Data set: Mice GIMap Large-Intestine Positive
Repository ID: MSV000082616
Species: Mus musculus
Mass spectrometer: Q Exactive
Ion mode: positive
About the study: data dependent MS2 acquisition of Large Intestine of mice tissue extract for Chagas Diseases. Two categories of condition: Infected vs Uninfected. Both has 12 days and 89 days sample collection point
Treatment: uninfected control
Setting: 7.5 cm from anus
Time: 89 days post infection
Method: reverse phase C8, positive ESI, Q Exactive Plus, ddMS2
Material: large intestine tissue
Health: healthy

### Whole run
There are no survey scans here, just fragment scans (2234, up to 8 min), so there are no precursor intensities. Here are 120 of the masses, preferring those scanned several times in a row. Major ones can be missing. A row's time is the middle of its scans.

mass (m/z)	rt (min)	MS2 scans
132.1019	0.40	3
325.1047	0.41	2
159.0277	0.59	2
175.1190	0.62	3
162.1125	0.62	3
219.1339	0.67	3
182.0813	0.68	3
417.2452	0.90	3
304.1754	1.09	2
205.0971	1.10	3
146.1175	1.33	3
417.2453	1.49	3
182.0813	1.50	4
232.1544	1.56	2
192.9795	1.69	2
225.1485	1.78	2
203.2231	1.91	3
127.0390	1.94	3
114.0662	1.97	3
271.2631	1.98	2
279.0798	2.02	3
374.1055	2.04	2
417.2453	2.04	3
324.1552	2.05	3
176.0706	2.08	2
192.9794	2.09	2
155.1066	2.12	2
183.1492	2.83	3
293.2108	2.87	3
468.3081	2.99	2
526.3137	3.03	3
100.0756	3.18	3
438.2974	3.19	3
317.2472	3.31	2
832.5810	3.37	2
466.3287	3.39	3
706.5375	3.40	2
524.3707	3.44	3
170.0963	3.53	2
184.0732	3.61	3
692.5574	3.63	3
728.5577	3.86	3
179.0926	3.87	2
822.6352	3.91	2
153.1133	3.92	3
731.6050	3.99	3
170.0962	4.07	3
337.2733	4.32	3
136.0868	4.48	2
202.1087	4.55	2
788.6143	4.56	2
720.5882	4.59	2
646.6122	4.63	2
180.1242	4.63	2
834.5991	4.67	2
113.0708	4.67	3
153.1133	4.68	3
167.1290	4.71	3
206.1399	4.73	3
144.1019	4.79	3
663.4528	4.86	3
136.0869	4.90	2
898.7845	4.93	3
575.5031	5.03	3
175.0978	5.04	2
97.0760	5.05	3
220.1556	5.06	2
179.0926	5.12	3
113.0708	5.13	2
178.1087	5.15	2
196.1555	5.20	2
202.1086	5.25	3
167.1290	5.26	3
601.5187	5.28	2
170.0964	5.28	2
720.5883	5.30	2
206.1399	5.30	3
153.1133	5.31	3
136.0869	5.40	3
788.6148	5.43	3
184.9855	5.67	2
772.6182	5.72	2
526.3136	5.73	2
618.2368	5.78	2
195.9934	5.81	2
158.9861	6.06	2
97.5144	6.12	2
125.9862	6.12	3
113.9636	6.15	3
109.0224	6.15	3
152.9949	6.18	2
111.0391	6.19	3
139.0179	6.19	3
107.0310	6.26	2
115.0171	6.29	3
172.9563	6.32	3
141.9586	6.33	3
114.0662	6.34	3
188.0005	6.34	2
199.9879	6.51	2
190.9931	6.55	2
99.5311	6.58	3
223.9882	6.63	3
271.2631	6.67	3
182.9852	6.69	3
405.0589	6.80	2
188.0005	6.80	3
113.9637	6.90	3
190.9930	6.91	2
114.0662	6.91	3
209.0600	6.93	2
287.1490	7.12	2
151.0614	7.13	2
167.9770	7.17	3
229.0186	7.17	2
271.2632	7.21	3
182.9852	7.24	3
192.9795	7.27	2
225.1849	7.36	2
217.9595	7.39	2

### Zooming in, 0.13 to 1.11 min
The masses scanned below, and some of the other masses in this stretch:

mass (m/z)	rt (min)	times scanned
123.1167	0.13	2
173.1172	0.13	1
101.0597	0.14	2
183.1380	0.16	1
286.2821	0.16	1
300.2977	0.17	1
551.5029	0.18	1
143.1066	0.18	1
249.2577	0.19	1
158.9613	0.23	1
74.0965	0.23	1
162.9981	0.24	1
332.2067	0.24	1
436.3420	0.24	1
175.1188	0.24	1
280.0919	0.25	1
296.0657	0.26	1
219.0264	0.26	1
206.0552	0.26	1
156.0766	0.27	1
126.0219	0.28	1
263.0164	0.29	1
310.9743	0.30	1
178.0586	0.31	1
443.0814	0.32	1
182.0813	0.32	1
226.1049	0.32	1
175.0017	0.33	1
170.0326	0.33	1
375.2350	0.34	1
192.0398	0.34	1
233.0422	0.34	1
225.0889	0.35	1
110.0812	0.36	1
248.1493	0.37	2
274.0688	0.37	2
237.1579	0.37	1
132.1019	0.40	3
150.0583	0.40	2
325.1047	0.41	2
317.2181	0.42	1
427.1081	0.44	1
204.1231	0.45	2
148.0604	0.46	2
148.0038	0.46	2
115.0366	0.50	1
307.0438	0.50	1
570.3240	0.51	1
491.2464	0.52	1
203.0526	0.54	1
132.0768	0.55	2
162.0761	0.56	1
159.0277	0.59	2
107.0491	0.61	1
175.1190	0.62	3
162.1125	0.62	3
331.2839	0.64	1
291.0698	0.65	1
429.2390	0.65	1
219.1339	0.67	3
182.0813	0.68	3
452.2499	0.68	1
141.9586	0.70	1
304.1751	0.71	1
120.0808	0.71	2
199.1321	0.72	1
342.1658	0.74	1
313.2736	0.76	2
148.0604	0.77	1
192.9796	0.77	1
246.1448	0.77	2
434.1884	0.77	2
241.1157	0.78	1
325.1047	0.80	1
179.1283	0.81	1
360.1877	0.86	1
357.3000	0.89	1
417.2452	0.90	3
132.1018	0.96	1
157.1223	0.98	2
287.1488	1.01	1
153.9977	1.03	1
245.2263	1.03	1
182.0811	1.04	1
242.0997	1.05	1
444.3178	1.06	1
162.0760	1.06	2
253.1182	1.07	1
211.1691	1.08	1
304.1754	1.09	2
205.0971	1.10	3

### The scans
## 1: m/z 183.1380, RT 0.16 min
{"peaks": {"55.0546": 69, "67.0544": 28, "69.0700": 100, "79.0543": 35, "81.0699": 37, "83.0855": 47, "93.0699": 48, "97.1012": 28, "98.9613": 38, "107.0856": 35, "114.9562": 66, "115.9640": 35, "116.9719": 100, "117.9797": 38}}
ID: By mass alone: 107.0856 C8H11+, 97.1012 C7H13+, 93.0699 C7H9+, 83.0855 C6H11+, 81.0699 C6H9+, 79.0543 C6H7+, 69.0700 C5H9+, 67.0544 C5H7+, 55.0546 C4H7+.

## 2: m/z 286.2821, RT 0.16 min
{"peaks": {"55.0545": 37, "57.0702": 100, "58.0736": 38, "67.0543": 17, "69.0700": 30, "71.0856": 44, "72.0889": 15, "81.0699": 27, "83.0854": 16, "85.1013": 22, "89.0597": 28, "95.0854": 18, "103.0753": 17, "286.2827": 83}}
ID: Tentatively stearic acid, CCCCCCCCCCCCCCCCCC(=O)O or a related isomer (C18H36O2, [M+H]+). The selected precursor is its M+1 isotope peak.

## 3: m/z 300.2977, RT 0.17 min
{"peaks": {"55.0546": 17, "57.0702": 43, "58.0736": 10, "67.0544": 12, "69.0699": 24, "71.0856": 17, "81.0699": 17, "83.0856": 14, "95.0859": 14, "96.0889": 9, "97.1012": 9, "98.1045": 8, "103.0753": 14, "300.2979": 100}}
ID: By mass alone: 97.1012 C7H13+, 95.0859 C7H11+, 83.0856 C6H11+, 81.0699 C6H9+, 71.0856 C5H11+, 69.0699 C5H9+, 67.0544 C5H7+, 57.0702 C4H9+, 55.0546 C4H7+.

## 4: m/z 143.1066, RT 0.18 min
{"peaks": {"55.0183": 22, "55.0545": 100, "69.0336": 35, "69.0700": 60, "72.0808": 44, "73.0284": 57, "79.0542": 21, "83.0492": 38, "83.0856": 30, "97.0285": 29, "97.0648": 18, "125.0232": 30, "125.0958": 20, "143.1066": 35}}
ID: Precursor loses H2O to 125.0958, C2H6O to 97.0648, C2H4O2 to 83.0856. By mass alone: 125.0958 C8H13O+, 97.0648 C6H9O+, 83.0856 C6H11+, 83.0492 C5H7O+, 73.0284 C3H5O2+, 72.0808 C4H10N+, 69.0700 C5H9+, 69.0336 C4H5O+, 55.0545 C4H7+, 55.0183 C3H3O+.

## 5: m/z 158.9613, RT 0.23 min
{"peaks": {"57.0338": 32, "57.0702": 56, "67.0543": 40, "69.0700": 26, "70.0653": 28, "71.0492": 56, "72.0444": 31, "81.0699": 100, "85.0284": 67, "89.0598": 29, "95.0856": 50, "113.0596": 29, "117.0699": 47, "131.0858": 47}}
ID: Likely salt cluster ion. This scan alone may not settle the call.

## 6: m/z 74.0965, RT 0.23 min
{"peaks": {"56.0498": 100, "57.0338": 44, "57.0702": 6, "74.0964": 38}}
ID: Ion formula probably C4H12N+.

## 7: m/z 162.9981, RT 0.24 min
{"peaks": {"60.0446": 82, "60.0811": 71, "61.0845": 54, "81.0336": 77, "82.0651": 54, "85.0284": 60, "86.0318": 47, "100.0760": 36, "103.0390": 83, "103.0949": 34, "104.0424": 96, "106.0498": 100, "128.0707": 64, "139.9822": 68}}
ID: Likely inorganic or metal-containing ion. This scan alone may not settle the call.

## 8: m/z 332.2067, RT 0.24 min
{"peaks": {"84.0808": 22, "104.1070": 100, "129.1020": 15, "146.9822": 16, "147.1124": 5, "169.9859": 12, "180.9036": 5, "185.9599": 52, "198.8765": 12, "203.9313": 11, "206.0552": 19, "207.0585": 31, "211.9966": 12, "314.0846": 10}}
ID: By mass alone: 147.1124 C6H15N2O2+, 129.1020 C6H13N2O+, 104.1070 C5H14NO+, 84.0808 C5H10N+. Often a marker: 104.1070 (choline), 84.0808 (lysine or pipecolate immonium); isomers are possible.

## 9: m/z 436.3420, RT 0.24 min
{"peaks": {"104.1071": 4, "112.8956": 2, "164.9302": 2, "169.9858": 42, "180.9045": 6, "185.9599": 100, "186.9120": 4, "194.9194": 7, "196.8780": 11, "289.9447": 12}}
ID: The ion is C26H46NO4+. This scan alone may not settle the call. Some main peaks are unassigned, so the spectrum may be mixed.

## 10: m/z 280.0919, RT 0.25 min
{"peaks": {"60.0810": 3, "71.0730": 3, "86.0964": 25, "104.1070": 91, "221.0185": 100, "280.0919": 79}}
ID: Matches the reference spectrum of Glycero-3-phosphocholine. Formula C8H20NO6P, ion [M+Na]+, structure C[N+](C)(C)CCOP(=O)([O-])OCC(O)CO. Belongs to Glycerophospholipids.
Peak formulas, by exact mass: 60.0810 C3H10N+ protonated trimethylamine; 86.0964 C5H12N+ (loss of C3H8NaO6P); 104.1070 C5H14NO+ choline; 221.0185 C5H11NaO6P+ (loss of C3H9N); 280.0919 precursor

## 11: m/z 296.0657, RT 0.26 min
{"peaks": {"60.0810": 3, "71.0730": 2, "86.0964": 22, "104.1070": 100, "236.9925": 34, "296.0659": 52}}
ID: Elutes with scan 10, and together they fit one molecule, C8H20NO6P, as [M+Na]+ there and [M+K]+ here. Likely Glycero-3-phosphocholine, C[N+](C)(C)CCOP(=O)([O-])OCC(O)CO (C8H20NO6P, [M+K]+). Likely class: Glycerophospholipids.
Structure candidates for C8H20NO6P [M+K]+, most likely first: Glycero-3-phosphocholine, C[N+](C)(C)CCOP(=O)([O-])OCC(O)CO 0.87; other 0.13
Peak formulas, by exact mass: 86.0964 C5H12N+; 104.1070 C5H14NO+ choline; 236.9925 C5H11KO6P+ (loss of C3H9N); 296.0659 precursor

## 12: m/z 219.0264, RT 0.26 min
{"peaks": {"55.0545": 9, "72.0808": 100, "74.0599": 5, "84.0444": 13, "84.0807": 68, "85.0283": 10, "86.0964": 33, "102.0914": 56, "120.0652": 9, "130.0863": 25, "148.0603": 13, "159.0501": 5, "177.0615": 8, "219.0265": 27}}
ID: By mass alone: 85.0283 C4H5O2+, 84.0444 C4H6NO+.

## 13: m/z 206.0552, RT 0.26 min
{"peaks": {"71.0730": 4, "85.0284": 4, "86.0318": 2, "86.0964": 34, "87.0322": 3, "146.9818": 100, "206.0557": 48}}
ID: Likely Phosphocholine, C[N+](C)(C)CCOP(=O)([O-])O (C5H14NO4P, [M+Na]+). Likely class: Organic phosphoric acids and derivatives.
Structure candidates for C5H14NO4P [M+Na]+, most likely first: Phosphocholine, C[N+](C)(C)CCOP(=O)([O-])O 0.90; other 0.10
Peak formulas, by exact mass: 86.0964 C5H12N+ (loss of H2NaO4P); 146.9818 C2H5NaO4P+ (loss of C3H9N); 206.0557 precursor

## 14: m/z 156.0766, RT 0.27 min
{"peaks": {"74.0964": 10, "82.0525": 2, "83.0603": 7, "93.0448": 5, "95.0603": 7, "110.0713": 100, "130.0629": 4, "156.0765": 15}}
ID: [M+H]+, C6H9N3O2, NC(Cc1cnc[nH]1)C(=O)O, histidine [level 2]. Belongs to Organic acids and derivatives / Carboxylic acids and derivatives.
Peak formulas, by exact mass: 83.0603 C4H7N2+ (loss of C2H3NO2); 93.0448 C5H5N2+ (loss of CH5NO2); 95.0603 C5H7N2+ (loss of CH3NO2); 110.0713 C5H8N3+ histidine immonium; 156.0765 precursor

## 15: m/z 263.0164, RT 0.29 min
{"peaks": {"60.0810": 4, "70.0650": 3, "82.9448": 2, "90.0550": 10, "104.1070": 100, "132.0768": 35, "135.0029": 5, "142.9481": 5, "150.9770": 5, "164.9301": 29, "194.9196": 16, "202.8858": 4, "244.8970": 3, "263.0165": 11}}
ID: Unassigned.

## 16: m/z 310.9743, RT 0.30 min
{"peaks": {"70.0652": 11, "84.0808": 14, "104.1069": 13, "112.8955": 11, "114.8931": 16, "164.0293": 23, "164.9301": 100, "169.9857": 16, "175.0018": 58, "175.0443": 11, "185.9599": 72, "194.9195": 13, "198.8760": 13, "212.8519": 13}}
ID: By mass alone: 104.1069 C5H14NO+, 84.0808 C5H10N+, 70.0652 C4H8N+.

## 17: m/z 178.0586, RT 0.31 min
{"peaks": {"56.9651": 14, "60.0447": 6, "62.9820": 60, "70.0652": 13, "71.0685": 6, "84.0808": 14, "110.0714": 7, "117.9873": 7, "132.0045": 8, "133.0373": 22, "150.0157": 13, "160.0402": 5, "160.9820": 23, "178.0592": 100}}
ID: Comes out with scan 14, and the two masses fit one molecule, C6H9N3O2, as [M+H]+ there and [M+Na]+ here. The ion is then C6H9N3NaO2+.

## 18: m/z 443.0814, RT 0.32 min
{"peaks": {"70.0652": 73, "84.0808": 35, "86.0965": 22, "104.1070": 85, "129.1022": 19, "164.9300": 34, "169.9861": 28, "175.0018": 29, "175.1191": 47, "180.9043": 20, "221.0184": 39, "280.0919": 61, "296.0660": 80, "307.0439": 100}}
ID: By mass alone: 129.1022 C6H13N2O+, 104.1070 C5H14NO+, 86.0965 C5H12N+, 84.0808 C5H10N+, 70.0652 C4H8N+. Often a marker: 104.1070 (choline), 86.0965 (leucine or isoleucine immonium), 84.0808 (lysine or pipecolate immonium); isomers are possible.

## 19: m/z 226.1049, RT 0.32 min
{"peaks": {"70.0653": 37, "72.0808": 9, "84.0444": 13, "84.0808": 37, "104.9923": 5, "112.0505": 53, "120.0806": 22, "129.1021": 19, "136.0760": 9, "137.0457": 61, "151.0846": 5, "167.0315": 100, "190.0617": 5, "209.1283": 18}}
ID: Likely Acetylcarnitine, CC(=O)OC(CC(=O)O)C[N+](C)(C)C (C9H17NO4, [M+Na]+).
Structure candidates for C9H18NO4 [M+Na]+, most likely first: Acetylcarnitine, CC(=O)OC(CC(=O)O)C[N+](C)(C)C 0.71; other 0.29
Peak formulas, by exact mass: 70.0653 C4H8N+ (loss of C5H9NaO4); 72.0808 C4H10N+ (loss of C5H7NaO4); 84.0444 C4H6NO+ (loss of C5H11NaO3); 84.0808 C5H10N+ (loss of C4H7NaO4); 120.0806 C8H10N+; 136.0760 C8H10NO+; 167.0315 C6H8NaO4+ (loss of C3H9N)

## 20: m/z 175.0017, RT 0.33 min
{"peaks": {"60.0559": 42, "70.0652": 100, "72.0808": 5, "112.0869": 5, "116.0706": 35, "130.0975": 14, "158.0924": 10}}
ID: Unknown.

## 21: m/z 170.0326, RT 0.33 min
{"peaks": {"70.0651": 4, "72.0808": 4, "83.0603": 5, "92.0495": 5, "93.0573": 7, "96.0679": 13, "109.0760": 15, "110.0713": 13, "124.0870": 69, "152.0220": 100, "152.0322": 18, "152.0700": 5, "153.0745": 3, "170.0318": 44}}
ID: The ion is C4H9KN3O2+. Another ion of the same compound would help confirm this.

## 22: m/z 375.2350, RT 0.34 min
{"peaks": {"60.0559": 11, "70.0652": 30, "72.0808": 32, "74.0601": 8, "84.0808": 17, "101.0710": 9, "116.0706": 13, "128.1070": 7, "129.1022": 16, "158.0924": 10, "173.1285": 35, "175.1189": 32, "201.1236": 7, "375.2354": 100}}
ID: Tentatively threonylvalylarginine, CC(C)C(NC(=O)C(N)C(C)O)C(=O)NC(CCCN=C(N)N)C(=O)O or a related isomer (C15H30N6O5, [M+H]+). Likely class: Polypeptides.
Structure candidates for C15H30N6O5 [M+H]+, most likely first: threonylvalylarginine, CC(C)C(NC(=O)C(N)C(C)O)C(=O)NC(CCCN=C(N)N)C(=O)O 0.39; other 0.61
Peak formulas, by exact mass: 70.0652 C4H8N+; 72.0808 C4H10N+; 74.0601 C3H8NO+; 84.0808 C5H10N+; 101.0710 C4H9N2O+; 116.0706 C5H10NO2+; 128.1070 C7H14NO+; 129.1022 C6H13N2O+; 158.0924 C6H12N3O2+; 173.1285 C8H17N2O2+; 175.1189 C6H15N4O2+; 201.1236 C9H17N2O3+ (loss of C6H14N4O2); 375.2354 precursor

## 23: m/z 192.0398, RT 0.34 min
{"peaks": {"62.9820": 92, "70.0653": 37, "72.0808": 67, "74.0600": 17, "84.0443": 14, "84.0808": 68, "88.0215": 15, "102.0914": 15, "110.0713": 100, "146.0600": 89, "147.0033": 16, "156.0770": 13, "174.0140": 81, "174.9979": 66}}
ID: By mass alone: 84.0443 C4H6NO+.

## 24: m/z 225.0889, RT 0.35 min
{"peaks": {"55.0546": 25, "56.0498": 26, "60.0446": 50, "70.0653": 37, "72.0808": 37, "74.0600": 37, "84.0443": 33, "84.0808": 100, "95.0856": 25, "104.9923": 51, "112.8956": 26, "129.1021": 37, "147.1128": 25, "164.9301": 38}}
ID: By mass alone: 147.1128 C6H15N2O2+, 129.1021 C6H13N2O+, 95.0856 C7H11+, 84.0808 C5H10N+, 84.0443 C4H6NO+, 74.0600 C3H8NO+, 72.0808 C4H10N+, 70.0653 C4H8N+, 60.0446 C2H6NO+, 56.0498 C3H6N+, 55.0546 C4H7+. Often a marker: 84.0808 (lysine or pipecolate immonium), 84.0443 (glutamate or glutamine fragment), 70.0653 (proline immonium); isomers are possible.

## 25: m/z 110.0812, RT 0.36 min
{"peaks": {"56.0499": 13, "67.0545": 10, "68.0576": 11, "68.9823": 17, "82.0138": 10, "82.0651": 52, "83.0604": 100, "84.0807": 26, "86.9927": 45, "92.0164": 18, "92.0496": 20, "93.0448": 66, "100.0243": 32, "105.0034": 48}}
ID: Precursor loses 3 H2O to 56.0499.

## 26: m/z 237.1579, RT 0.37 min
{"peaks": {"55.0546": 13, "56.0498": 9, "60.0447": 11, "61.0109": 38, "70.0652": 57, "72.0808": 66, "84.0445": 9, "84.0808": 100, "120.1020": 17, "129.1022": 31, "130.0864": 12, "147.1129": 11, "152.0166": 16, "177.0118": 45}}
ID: By mass alone: 147.1129 C6H15N2O2+, 130.0864 C6H12NO2+, 129.1022 C6H13N2O+, 120.1020 C5H14NO2+, 84.0808 C5H10N+, 84.0445 C4H6NO+, 72.0808 C4H10N+, 70.0652 C4H8N+, 60.0447 C2H6NO+, 56.0498 C3H6N+, 55.0546 C4H7+. Often a marker: 84.0808 (lysine or pipecolate immonium), 70.0652 (proline immonium); isomers are possible.

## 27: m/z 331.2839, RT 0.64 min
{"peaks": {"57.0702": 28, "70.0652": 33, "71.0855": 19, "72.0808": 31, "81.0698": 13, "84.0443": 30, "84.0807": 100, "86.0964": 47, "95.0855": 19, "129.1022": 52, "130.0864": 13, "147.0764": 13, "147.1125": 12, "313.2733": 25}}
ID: Precursor loses H2O to 313.2733. By mass alone: 130.0864 C6H12NO2+, 129.1022 C6H13N2O+, 95.0855 C7H11+, 86.0964 C5H12N+, 84.0807 C5H10N+, 84.0443 C4H6NO+, 81.0698 C6H9+, 72.0808 C4H10N+, 71.0855 C5H11+, 70.0652 C4H8N+, 57.0702 C4H9+. Often a marker: 86.0964 (leucine or isoleucine immonium), 84.0807 (lysine or pipecolate immonium), 84.0443 (glutamate or glutamine fragment); isomers are possible.

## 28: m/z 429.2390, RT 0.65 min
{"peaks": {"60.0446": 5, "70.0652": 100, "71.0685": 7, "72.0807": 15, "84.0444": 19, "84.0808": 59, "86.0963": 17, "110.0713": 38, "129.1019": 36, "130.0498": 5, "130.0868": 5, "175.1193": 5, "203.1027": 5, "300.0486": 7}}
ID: By mass alone: 130.0498 C5H8NO3+, 129.1019 C6H13N2O+, 110.0713 C5H8N3+, 86.0963 C5H12N+, 84.0808 C5H10N+, 84.0444 C4H6NO+, 72.0807 C4H10N+, 70.0652 C4H8N+, 60.0446 C2H6NO+. Often a marker: 110.0713 (histidine immonium), 86.0963 (leucine or isoleucine immonium), 84.0808 (lysine or pipecolate immonium); isomers are possible.

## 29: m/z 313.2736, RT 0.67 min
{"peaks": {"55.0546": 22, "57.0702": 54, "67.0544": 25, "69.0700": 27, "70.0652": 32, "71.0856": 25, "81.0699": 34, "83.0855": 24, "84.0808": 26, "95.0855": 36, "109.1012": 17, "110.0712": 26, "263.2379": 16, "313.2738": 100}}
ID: By mass alone: 110.0712 C5H8N3+, 109.1012 C8H13+, 95.0855 C7H11+, 84.0808 C5H10N+, 83.0855 C6H11+, 81.0699 C6H9+, 71.0856 C5H11+, 70.0652 C4H8N+, 69.0700 C5H9+, 67.0544 C5H7+, 57.0702 C4H9+, 55.0546 C4H7+. Often a marker: 110.0712 (histidine immonium), 84.0808 (lysine or pipecolate immonium), 70.0652 (proline immonium); isomers are possible.

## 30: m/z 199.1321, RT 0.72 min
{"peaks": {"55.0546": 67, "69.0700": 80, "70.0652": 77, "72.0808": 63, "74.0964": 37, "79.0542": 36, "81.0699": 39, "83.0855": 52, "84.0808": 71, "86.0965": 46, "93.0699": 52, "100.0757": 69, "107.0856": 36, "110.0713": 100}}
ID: By mass alone: 110.0713 C5H8N3+, 107.0856 C8H11+, 93.0699 C7H9+, 83.0855 C6H11+, 81.0699 C6H9+, 79.0542 C6H7+, 74.0964 C4H12N+, 69.0700 C5H9+, 55.0546 C4H7+. Often a marker: 110.0713 (histidine immonium); isomers are possible.

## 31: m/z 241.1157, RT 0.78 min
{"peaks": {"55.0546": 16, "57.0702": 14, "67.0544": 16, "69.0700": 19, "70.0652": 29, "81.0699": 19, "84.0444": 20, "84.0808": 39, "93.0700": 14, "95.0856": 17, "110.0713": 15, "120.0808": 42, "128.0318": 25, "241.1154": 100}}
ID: Likely formula C9H18N2O4 ([M+Na]+, ion C9H18N2NaO4+). Likely class: Carboxylic acids and derivatives.
Peak formulas, by exact mass: 55.0546 C4H7+ (loss of C5H11N2NaO4); 57.0702 C4H9+ (loss of C5H9N2NaO4); 67.0544 C5H7+ (loss of C4H11N2NaO4); 69.0700 C5H9+ (loss of C4H9N2NaO4); 70.0652 C4H8N+ (loss of C5H10NNaO4); 81.0699 C6H9+ (loss of C3H9N2NaO4); 84.0444 C4H6NO+ (loss of C5H12NNaO3); 84.0808 C5H10N+ (loss of C4H8NNaO4); 93.0700 C7H9+; 95.0856 C7H11+ (loss of C2H7N2NaO4); 120.0808 C8H10N+; 128.0318 C3H7NNaO3+ (loss of C6H11NO); 241.1154 precursor

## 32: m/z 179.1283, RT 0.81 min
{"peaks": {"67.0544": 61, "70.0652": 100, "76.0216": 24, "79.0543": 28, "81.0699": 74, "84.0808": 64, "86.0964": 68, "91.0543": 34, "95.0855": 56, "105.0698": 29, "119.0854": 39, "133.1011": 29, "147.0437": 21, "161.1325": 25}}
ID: Ion formula probably C9H15N4+. This spectrum alone may not be enough to confirm it.
Peak formulas, by exact mass: 67.0544 C5H7+ (loss of C4H8N4); 70.0652 C4H8N+ (loss of C5H7N3); 79.0543 C6H7+ (loss of C3H8N4); 81.0699 C6H9+ (loss of C3H6N4); 84.0808 C5H10N+ (loss of C4H5N3); 86.0964 C5H12N+ (loss of C4H3N3); 91.0543 C7H7+ (loss of C2H8N4); 95.0855 C7H11+ (loss of C2H4N4)

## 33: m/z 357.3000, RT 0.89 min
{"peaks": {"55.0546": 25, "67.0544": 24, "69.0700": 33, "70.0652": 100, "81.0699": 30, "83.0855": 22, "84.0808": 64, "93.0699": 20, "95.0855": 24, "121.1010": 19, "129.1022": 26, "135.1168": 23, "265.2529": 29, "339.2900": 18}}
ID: Precursor loses H2O to 339.2900. By mass alone: 135.1168 C10H15+, 129.1022 C6H13N2O+, 121.1010 C9H13+, 95.0855 C7H11+, 93.0699 C7H9+, 84.0808 C5H10N+, 83.0855 C6H11+, 81.0699 C6H9+, 70.0652 C4H8N+, 69.0700 C5H9+, 67.0544 C5H7+, 55.0546 C4H7+. Often a marker: 84.0808 (lysine or pipecolate immonium), 70.0652 (proline immonium); isomers are possible.

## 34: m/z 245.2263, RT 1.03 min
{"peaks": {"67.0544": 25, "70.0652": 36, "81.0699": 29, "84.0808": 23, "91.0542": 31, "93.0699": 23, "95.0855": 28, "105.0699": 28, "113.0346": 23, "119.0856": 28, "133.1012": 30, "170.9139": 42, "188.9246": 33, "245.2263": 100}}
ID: By mass alone: 133.1012 C10H13+, 119.0856 C9H11+, 105.0699 C8H9+, 95.0855 C7H11+, 93.0699 C7H9+, 91.0542 C7H7+, 81.0699 C6H9+, 67.0544 C5H7+. Often a marker: 91.0542 (benzyl or tropylium); isomers are possible.

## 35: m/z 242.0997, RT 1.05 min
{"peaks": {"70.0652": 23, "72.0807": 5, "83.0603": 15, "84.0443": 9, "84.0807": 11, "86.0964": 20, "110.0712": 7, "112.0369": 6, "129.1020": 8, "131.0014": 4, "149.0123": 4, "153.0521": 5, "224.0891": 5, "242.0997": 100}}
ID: [M+Na]+ of C9H17NO5; best candidate, uncertain: pantothenic acid, CC(C)(CO)C(O)C(=O)NCCC(=O)O.
Structure candidates for C9H17NO5 [M+Na]+, most likely first: pantothenic acid, CC(C)(CO)C(O)C(=O)NCCC(=O)O 0.64; other 0.36
Peak formulas, by exact mass: 70.0652 C4H8N+ (loss of C5H9NaO5); 72.0807 C4H10N+ (loss of C5H7NaO5); 84.0443 C4H6NO+ (loss of C5H11NaO4); 84.0807 C5H10N+ (loss of C4H7NaO5); 86.0964 C5H12N+ (loss of C4H5NaO5); 112.0369 C3H7NNaO2+ (loss of C6H10O3); 153.0521 C6H10NaO3+ (loss of C3H7NO2); 224.0891 C9H15NNaO4+ (loss of H2O); 242.0997 precursor

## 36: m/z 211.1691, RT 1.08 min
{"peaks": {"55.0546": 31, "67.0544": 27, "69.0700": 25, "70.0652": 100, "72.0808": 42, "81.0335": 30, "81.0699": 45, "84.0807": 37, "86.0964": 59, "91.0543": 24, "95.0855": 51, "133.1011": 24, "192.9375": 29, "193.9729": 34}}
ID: By mass alone: 95.0855 C7H11+, 81.0699 C6H9+, 81.0335 C5H5O+, 69.0700 C5H9+, 67.0544 C5H7+, 55.0546 C4H7+.

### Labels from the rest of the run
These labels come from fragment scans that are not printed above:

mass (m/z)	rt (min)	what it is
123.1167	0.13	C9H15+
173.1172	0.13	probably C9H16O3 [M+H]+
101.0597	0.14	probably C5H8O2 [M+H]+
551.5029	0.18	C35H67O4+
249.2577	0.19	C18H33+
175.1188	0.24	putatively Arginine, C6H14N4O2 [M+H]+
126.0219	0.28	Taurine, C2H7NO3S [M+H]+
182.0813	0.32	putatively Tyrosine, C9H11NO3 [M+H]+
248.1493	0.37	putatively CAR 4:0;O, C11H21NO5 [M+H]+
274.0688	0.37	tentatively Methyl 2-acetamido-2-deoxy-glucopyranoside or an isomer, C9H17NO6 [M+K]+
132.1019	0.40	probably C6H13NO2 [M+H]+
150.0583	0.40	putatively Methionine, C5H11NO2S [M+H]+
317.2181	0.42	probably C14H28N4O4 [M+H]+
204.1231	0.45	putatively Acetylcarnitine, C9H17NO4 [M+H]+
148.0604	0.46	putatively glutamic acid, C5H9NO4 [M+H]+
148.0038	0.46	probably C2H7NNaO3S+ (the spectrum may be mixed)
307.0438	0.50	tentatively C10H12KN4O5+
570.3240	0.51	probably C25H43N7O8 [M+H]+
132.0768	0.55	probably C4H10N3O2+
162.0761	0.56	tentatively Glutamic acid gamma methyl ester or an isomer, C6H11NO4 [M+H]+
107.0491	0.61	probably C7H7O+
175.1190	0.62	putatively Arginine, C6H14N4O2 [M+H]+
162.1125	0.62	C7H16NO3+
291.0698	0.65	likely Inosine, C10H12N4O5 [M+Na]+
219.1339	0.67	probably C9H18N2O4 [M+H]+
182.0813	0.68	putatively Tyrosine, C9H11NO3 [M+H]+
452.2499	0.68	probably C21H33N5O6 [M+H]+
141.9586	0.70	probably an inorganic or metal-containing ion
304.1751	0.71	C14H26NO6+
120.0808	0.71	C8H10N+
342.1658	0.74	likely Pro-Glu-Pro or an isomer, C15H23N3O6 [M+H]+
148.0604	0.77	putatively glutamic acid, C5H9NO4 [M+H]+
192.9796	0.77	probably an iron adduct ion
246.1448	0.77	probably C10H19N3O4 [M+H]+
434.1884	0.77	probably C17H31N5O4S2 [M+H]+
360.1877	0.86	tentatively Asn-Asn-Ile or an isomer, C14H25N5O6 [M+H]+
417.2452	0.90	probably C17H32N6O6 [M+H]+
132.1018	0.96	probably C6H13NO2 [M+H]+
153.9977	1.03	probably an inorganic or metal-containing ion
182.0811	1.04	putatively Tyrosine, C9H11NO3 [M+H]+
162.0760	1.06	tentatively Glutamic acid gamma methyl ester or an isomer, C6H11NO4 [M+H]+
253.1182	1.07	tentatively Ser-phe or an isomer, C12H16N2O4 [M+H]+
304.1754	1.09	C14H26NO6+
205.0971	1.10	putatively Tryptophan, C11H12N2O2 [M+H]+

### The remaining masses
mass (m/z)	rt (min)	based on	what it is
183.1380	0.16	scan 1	not assigned
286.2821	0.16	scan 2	perhaps an isotope peak of C18H37O2+
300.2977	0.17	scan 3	not assigned
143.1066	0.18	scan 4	not assigned
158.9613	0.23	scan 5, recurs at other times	probably a salt cluster ion (perhaps background, or a peak's tail)
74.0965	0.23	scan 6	tentatively C4H12N+
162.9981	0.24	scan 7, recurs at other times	probably an inorganic or metal-containing ion (perhaps background, or a peak's tail)
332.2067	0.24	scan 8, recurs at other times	not assigned (perhaps background, or a peak's tail)
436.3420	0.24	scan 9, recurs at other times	probably C26H46NO4+ (the spectrum may be mixed) (perhaps background, or a peak's tail)
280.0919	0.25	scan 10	putatively Glycero-3-phosphocholine, C8H20NO6P [M+Na]+
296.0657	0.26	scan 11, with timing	probably [M+K]+ of the molecule that gives 280.0919 (putatively Glycero-3-phosphocholine)
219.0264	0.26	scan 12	not assigned
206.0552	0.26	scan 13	likely Phosphocholine, C5H14NO4P [M+Na]+
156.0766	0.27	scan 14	putatively histidine, C6H9N3O2 [M+H]+
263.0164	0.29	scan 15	not assigned
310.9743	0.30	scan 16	not assigned
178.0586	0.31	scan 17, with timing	probably [M+Na]+ of the molecule that gives 156.0766 (putatively histidine)
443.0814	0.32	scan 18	not assigned
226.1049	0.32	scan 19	likely Acetylcarnitine, C9H17NO4 [M+Na]+
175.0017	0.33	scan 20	not assigned
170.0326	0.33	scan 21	probably C4H9KN3O2+
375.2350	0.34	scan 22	tentatively threonylvalylarginine or an isomer, C15H30N6O5 [M+H]+
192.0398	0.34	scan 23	not assigned
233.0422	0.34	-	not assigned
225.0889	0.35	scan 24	not assigned
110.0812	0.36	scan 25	not assigned
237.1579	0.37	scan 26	not assigned
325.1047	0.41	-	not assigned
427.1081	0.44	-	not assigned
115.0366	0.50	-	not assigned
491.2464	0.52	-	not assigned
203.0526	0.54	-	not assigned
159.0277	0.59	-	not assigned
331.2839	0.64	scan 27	not assigned
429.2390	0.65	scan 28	not assigned
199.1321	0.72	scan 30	not assigned
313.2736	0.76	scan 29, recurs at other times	not assigned (perhaps background, or a peak's tail)
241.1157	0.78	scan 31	probably C9H18N2O4 [M+Na]+
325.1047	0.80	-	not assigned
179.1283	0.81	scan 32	tentatively C9H15N4+
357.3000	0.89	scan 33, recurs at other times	not assigned (perhaps background, or a peak's tail)
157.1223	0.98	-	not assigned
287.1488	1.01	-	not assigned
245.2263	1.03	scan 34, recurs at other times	not assigned (perhaps background, or a peak's tail)
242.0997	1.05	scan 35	tentatively pantothenic acid, C9H17NO5 [M+Na]+
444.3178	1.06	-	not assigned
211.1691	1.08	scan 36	not assigned

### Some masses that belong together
- At 0.25 min, 2 masses probably come from one molecule, putatively Glycero-3-phosphocholine (C8H20NO6P): 280.0919 [M+Na]+ and 296.0657 [M+K]+.
- At 0.27 min, 2 masses probably come from one molecule, putatively histidine (C6H9N3O2): 156.0766 [M+H]+ and 178.0586 [M+Na]+.